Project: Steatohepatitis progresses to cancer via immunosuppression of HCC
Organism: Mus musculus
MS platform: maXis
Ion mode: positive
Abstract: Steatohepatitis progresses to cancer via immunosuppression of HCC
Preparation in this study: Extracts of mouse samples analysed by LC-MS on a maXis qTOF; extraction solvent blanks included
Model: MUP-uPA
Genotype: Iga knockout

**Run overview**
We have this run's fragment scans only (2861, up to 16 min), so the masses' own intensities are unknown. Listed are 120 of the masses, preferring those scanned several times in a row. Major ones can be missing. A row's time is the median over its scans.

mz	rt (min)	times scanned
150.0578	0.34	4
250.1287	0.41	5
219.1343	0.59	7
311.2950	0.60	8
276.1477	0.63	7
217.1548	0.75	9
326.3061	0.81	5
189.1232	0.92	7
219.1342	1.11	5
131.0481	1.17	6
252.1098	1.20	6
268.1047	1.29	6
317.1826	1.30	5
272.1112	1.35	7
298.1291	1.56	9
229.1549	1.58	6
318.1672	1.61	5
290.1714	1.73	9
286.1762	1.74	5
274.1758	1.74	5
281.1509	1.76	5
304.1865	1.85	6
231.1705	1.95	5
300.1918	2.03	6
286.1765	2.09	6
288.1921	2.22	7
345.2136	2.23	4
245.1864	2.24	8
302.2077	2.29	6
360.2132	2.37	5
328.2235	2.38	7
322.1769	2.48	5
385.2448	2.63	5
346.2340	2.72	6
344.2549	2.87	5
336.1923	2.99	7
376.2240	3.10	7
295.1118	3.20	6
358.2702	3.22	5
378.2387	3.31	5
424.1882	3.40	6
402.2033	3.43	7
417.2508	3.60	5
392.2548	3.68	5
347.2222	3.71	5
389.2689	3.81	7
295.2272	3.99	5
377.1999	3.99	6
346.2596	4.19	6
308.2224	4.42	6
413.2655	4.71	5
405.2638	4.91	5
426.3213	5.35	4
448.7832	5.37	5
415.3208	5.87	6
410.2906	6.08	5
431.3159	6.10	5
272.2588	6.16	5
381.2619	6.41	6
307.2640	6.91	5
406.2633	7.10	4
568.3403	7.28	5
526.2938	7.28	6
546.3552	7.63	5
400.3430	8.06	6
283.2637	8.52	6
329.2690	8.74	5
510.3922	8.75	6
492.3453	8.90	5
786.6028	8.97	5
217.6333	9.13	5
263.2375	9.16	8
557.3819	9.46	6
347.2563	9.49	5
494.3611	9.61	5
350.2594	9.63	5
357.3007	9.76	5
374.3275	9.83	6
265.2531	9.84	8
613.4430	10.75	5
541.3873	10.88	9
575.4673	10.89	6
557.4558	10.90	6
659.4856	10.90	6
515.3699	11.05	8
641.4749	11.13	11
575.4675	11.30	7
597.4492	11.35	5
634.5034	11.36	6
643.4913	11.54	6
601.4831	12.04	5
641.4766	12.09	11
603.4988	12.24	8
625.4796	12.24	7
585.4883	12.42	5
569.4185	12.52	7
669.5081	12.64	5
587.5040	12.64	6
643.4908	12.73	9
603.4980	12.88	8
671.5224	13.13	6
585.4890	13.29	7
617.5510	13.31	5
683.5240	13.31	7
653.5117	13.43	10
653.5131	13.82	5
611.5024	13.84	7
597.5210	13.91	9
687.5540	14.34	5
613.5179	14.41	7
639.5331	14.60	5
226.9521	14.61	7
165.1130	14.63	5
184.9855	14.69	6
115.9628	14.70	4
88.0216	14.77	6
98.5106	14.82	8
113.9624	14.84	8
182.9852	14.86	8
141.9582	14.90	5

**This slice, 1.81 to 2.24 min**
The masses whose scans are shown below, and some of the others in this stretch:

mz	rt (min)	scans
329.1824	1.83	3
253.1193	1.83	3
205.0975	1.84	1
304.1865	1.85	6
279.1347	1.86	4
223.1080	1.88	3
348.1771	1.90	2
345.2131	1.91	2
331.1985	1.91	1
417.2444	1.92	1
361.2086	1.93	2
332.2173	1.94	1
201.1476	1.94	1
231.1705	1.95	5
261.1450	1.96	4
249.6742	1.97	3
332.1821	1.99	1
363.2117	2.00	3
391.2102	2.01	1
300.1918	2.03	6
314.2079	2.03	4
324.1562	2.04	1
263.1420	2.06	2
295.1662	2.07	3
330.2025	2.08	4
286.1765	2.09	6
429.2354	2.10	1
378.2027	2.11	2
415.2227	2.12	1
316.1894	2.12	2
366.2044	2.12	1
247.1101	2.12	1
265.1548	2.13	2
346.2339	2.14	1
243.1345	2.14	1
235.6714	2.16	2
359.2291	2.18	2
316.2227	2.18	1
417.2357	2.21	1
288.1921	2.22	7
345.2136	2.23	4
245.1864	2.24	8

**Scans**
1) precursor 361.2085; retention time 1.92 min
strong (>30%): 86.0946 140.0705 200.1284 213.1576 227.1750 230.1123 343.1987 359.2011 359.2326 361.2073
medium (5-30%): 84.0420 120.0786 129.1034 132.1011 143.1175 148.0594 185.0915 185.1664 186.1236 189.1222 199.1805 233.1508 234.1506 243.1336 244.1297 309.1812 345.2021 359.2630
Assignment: Tentative composition C15H29N4O6+. This scan alone may not settle the call.

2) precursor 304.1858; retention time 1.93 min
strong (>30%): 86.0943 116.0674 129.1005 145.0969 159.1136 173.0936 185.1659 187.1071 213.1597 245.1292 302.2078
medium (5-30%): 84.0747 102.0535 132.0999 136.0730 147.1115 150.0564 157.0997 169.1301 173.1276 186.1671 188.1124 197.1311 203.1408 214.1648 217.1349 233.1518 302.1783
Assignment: By mass alone: 173.1276 C8H17N2O2+, 147.1115 C6H15N2O2+.

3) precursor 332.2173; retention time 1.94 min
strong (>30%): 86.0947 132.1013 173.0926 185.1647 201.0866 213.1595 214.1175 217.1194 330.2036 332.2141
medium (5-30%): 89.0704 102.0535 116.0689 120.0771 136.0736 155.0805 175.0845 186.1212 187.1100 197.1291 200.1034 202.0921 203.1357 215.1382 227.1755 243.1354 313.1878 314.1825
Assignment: Likely formula C15H29N3O5 ([M+H]+, ion C15H30N3O5+). This scan alone may not settle the call.
Peaks: 332.2141 C15H30N3O5+ precursor; 314.1825 C15H26N2O5+•; 217.1194 C12H15N3O+•; 215.1382 C10H19N2O3+; 214.1175 C9H16N3O3+; 213.1595 C11H21N2O2+; 201.0866 C8H13N2O4+; 187.1100 C13H15O+; 185.1647 C10H21N2O+; 155.0805 C7H11N2O2+; 132.1013 C6H14NO2+; 120.0771 C3H10N3O2+; 102.0535 C4H8NO2+; 89.0704 C3H9N2O+
Ranked candidates for C15H29N3O5 [M+H]+: 0.21 Ile-Val-Thr, CCC(C)C(N)C(=O)NC(C(=O)NC(C(=O)O)C(C)O)C(C)C; 0.17 Leu-Val-Thr, CC(C)CC(N)C(=O)NC(C(=O)NC(C(=O)O)C(C)O)C(C)C; 0.62 something else

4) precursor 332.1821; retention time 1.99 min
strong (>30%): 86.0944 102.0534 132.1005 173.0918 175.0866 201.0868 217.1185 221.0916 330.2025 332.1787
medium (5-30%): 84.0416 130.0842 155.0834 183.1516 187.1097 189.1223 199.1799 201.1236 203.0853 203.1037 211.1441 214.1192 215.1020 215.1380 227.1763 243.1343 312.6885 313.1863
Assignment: Tentative composition C14H26N3O6+. This scan alone may not settle the call.

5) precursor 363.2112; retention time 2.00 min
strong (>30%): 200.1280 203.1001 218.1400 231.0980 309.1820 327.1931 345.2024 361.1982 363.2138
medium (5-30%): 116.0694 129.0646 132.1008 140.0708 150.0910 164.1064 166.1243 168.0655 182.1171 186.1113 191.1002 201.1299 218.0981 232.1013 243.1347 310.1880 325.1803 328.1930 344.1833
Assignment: By mass alone: 164.1064 C10H14NO+, 150.0910 C9H12NO+, 129.0646 C5H9N2O2+, 116.0694 C5H10NO2+.

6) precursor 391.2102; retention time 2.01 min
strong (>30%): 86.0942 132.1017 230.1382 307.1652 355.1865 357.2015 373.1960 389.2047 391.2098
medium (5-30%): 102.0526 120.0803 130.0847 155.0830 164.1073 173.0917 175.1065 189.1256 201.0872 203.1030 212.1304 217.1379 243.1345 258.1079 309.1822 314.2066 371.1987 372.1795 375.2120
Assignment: Mass differences fit 2 H2O to 355.1865. By mass alone: 132.1017 C6H14NO2+, 120.0803 C8H10N+.

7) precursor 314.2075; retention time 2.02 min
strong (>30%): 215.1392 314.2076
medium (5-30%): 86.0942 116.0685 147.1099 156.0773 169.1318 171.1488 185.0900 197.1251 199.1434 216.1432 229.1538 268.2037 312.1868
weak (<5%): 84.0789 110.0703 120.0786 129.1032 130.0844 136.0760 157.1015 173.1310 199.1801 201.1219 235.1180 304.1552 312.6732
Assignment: Tentative composition C15H28N3O4+. This scan alone may not settle the call.

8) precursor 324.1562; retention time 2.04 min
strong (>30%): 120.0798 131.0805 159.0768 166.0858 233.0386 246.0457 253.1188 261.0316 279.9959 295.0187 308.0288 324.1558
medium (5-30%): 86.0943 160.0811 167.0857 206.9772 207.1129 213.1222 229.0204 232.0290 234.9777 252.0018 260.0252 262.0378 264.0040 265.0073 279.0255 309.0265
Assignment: The ion is C15H22N3O5+. This scan alone may not settle the call. Some main peaks are unassigned, so the spectrum may be mixed.

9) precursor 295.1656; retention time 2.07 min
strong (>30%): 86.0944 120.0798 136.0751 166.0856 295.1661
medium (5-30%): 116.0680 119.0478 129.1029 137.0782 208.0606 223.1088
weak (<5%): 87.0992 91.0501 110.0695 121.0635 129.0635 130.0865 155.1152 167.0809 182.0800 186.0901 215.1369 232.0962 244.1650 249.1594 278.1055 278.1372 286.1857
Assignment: By mass alone: 136.0751 C8H10NO+, 120.0798 C8H10N+.

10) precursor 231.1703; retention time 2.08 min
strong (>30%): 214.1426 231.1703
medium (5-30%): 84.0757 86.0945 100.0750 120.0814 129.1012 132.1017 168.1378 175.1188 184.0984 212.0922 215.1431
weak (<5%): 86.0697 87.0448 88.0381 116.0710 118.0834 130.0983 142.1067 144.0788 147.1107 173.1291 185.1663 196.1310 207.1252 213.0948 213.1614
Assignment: The ion is C11H23N2O3+. This scan alone may not settle the call.

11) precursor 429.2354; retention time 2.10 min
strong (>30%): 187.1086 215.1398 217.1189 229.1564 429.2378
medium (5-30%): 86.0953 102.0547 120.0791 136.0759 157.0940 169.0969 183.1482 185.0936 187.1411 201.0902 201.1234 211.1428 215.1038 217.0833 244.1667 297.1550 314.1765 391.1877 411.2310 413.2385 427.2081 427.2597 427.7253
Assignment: By mass alone: 102.0547 C4H8NO2+, 86.0953 C5H12N+.

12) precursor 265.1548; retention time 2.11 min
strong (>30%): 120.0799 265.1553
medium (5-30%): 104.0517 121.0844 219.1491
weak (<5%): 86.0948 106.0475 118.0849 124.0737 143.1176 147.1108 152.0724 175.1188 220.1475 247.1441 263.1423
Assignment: Ranked ion formulas (unconfirmed): C14H21N2O3+ 0.93. Top candidate: [M+H]+ of C14H20N2O3. Assuming C14H21N2O3+: assigned ions: 219.1491 C13H19N2O+, 120.0799 C8H10N+, 118.0849 C5H12NO2+. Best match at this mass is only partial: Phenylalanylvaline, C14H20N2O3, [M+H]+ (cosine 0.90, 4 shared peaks).

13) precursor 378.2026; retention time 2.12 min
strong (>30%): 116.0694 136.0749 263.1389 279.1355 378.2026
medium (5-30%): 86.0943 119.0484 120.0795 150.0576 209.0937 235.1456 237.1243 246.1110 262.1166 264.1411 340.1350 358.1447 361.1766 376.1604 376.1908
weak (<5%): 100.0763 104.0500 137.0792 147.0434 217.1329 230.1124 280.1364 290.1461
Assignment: Tentatively Val-Tyr-Pro, CC(C)C(N)C(=O)NC(Cc1ccc(O)cc1)C(=O)N1CCCC1C(=O)O or a related isomer (C19H27N3O5, [M+H]+).
Peaks: 378.2026 C19H28N3O5+ precursor; 279.1355 C17H17N3O+•; 263.1389 C14H19N2O3+; 262.1166 C13H16N3O3+; 246.1110 C14H16NO3+; 230.1124 C9H16N3O4+; 217.1329 C13H17N2O+; 147.0434 C9H7O2+; 136.0749 C8H10NO+; 120.0795 C8H10N+; 119.0484 C8H7O+; 116.0694 C5H10NO2+; 104.0500 C7H6N+
Ranked candidates for C19H27N3O5 [M+H]+: 0.14 Val-Tyr-Pro, CC(C)C(N)C(=O)NC(Cc1ccc(O)cc1)C(=O)N1CCCC1C(=O)O; 0.04 Tyr-Val-Pro, CC(C)C(NC(=O)C(N)Cc1ccc(O)cc1)C(=O)N1CCCC1C(=O)O; 0.82 something else

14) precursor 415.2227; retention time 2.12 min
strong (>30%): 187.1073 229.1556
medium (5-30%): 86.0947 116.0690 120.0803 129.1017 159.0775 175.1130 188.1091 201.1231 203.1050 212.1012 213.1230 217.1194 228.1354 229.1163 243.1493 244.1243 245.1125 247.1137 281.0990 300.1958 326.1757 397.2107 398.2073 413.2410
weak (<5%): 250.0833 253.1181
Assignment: By mass alone: 129.1017 C6H13N2O+, 120.0803 C8H10N+.

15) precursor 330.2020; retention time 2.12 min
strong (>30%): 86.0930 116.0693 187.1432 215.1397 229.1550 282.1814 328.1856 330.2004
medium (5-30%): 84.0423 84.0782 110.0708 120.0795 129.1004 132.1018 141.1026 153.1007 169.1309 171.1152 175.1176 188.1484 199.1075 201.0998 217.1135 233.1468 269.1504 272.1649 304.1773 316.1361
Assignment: The ion is C15H28N3O5+. This scan alone may not settle the call.

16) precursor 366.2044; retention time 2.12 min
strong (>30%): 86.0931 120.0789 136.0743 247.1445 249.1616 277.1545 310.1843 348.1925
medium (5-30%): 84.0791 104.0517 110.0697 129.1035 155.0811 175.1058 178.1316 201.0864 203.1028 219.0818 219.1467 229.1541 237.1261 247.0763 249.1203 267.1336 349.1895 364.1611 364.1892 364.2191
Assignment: Mass differences fit H2O to 348.1925. By mass alone: 155.0811 C7H11N2O2+.

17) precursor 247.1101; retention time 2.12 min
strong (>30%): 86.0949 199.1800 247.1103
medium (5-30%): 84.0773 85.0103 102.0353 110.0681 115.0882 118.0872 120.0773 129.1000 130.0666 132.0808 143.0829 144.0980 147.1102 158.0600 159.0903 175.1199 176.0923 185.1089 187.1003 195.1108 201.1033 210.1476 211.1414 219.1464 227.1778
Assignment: Mass differences fit CH2O2 to 201.1033.

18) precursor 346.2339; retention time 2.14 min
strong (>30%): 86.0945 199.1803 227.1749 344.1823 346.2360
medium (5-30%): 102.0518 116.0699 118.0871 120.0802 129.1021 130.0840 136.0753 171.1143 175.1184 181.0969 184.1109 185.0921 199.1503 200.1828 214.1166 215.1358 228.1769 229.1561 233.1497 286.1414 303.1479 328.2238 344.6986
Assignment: The ion is C16H32N3O5+. This scan alone may not settle the call.

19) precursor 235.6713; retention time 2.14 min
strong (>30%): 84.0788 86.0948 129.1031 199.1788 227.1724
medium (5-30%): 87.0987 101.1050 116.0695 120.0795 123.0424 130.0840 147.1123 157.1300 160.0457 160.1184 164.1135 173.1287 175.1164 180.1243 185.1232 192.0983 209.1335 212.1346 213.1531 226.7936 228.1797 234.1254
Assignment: Not annotated.

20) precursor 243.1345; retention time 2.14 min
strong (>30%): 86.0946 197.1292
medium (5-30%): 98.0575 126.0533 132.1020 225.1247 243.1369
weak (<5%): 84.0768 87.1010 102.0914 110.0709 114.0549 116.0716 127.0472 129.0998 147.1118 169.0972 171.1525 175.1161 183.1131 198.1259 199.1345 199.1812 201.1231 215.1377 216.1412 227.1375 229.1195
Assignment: Tentative composition C11H19N2O4+. This scan alone may not settle the call. Some main peaks are unassigned, so the spectrum may be mixed.

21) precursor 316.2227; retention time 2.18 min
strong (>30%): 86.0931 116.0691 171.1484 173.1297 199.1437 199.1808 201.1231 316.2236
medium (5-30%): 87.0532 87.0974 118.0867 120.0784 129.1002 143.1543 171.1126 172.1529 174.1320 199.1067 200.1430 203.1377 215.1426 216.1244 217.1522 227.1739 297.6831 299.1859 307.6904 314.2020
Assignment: By mass alone: 171.1484 C9H19N2O+, 143.1543 C8H19N2+.

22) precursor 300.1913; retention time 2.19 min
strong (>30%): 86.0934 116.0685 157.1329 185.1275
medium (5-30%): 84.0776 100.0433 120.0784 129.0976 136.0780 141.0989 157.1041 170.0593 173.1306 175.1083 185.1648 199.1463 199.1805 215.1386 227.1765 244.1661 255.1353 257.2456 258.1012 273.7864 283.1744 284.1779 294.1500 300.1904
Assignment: Tentative composition C14H26N3O4+.

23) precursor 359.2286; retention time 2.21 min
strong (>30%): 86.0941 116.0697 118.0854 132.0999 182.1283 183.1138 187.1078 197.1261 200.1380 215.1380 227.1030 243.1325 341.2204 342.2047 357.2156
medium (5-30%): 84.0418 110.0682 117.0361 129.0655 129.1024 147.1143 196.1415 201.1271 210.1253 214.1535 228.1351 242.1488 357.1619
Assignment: By mass alone: 129.1024 C6H13N2O+, 129.0655 C5H9N2O2+, 118.0854 C5H12NO2+, 116.0697 C5H10NO2+.

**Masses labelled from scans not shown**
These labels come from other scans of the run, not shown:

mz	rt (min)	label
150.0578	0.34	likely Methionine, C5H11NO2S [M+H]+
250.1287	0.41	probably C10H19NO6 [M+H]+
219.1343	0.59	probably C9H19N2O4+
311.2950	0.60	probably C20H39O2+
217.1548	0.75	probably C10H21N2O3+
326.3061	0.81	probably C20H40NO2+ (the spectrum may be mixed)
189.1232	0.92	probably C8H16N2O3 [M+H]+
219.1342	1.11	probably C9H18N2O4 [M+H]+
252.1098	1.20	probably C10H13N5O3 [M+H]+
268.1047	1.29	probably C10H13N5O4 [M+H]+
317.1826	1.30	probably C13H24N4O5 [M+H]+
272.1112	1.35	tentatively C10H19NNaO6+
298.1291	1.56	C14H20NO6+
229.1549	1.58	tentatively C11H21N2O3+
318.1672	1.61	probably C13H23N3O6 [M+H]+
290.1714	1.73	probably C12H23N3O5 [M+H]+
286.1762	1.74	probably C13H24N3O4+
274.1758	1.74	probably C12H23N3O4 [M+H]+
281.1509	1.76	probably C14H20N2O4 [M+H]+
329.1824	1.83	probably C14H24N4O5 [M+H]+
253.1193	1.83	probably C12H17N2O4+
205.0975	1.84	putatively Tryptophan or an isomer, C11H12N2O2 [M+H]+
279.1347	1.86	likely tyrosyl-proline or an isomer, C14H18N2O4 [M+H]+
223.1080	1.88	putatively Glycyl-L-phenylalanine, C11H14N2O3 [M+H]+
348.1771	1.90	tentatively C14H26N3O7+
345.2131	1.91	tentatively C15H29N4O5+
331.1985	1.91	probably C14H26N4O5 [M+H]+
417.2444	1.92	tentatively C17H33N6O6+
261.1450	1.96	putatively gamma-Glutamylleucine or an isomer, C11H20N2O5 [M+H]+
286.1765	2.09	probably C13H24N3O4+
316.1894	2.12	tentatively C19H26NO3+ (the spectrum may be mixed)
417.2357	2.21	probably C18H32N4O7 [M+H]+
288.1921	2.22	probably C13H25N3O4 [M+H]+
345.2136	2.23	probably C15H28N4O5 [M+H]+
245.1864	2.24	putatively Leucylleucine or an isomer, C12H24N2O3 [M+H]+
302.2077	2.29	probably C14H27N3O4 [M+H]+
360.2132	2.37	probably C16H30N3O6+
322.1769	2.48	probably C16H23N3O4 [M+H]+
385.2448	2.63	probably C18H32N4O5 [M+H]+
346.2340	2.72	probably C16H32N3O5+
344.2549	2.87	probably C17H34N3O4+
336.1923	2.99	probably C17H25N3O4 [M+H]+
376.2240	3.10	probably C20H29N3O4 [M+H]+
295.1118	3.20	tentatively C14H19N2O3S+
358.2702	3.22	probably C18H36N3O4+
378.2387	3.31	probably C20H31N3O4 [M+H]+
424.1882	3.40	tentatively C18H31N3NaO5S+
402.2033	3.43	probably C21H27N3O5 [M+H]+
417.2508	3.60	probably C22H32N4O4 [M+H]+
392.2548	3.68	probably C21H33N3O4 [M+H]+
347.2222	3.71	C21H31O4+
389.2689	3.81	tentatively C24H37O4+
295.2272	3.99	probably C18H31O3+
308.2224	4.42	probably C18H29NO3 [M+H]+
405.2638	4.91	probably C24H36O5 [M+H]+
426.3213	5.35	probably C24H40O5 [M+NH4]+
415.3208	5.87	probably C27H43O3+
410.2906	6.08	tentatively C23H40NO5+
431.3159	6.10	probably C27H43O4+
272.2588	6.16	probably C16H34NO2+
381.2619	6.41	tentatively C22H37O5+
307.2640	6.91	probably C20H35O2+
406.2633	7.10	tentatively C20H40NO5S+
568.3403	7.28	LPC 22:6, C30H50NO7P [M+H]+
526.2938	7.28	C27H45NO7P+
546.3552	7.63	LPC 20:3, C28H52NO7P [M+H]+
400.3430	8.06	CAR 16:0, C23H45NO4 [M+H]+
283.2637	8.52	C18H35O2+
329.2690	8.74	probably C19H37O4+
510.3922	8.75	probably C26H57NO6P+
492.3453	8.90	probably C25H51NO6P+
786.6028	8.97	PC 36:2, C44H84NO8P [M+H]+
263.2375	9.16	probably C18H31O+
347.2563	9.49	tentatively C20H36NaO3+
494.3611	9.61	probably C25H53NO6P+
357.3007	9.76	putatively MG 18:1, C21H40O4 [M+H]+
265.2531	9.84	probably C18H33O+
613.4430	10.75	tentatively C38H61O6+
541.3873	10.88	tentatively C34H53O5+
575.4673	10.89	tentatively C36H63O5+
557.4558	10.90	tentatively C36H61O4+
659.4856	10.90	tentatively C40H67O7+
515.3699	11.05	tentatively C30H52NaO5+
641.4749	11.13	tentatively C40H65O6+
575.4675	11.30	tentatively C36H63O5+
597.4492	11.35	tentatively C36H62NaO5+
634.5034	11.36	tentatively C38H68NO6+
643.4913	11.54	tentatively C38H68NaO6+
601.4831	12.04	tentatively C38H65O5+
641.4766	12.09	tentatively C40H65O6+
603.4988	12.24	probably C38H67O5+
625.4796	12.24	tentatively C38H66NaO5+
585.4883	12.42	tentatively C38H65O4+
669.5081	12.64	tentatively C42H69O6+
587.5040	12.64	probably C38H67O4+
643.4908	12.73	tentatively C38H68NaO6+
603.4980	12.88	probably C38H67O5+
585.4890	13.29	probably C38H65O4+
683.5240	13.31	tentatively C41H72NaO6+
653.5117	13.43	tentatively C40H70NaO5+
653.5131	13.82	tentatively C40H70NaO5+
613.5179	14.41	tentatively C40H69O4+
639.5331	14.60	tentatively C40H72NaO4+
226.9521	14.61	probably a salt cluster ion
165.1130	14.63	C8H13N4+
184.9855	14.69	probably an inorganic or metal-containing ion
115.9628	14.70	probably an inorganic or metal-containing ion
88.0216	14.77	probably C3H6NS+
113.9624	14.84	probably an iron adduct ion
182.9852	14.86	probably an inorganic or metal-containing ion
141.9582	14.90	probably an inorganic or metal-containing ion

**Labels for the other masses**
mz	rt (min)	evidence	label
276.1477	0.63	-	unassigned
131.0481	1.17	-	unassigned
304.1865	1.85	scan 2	unassigned
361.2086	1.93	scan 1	tentatively C15H29N4O6+
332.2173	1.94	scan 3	probably C15H29N3O5 [M+H]+
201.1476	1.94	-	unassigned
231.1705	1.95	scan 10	probably C11H23N2O3+
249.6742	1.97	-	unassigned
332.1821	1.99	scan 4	tentatively C14H26N3O6+
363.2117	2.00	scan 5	unassigned
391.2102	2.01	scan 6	unassigned
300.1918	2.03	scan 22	tentatively C14H26N3O4+
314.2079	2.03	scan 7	tentatively C15H28N3O4+
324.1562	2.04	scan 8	probably C15H22N3O5+ (the spectrum may be mixed)
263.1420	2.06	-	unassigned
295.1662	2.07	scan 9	unassigned
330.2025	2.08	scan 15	probably C15H28N3O5+
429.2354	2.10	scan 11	unassigned
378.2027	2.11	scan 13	tentatively Val-Tyr-Pro or an isomer, C19H27N3O5 [M+H]+
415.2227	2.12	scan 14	unassigned
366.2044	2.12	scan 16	unassigned
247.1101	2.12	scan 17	unassigned
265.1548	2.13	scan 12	unassigned
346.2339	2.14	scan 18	probably C16H32N3O5+
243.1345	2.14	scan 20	tentatively C11H19N2O4+ (the spectrum may be mixed)
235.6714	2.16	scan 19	unassigned
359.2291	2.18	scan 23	unassigned
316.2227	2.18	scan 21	unassigned
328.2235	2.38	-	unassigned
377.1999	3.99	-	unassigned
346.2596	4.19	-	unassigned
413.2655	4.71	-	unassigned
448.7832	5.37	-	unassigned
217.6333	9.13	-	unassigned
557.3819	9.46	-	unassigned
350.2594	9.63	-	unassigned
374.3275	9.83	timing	probably [M+NH4]+ of the molecule that gives 357.3007 (putatively MG 18:1)
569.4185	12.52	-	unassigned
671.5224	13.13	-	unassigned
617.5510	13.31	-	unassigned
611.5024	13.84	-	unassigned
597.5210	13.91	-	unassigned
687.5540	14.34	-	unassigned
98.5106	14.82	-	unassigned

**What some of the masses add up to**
- At 9.76 min, 2 masses probably come from one molecule, putatively MG 18:1 (C21H40O4): 357.3007 [M+H]+ and 374.3275 [M+NH4]+.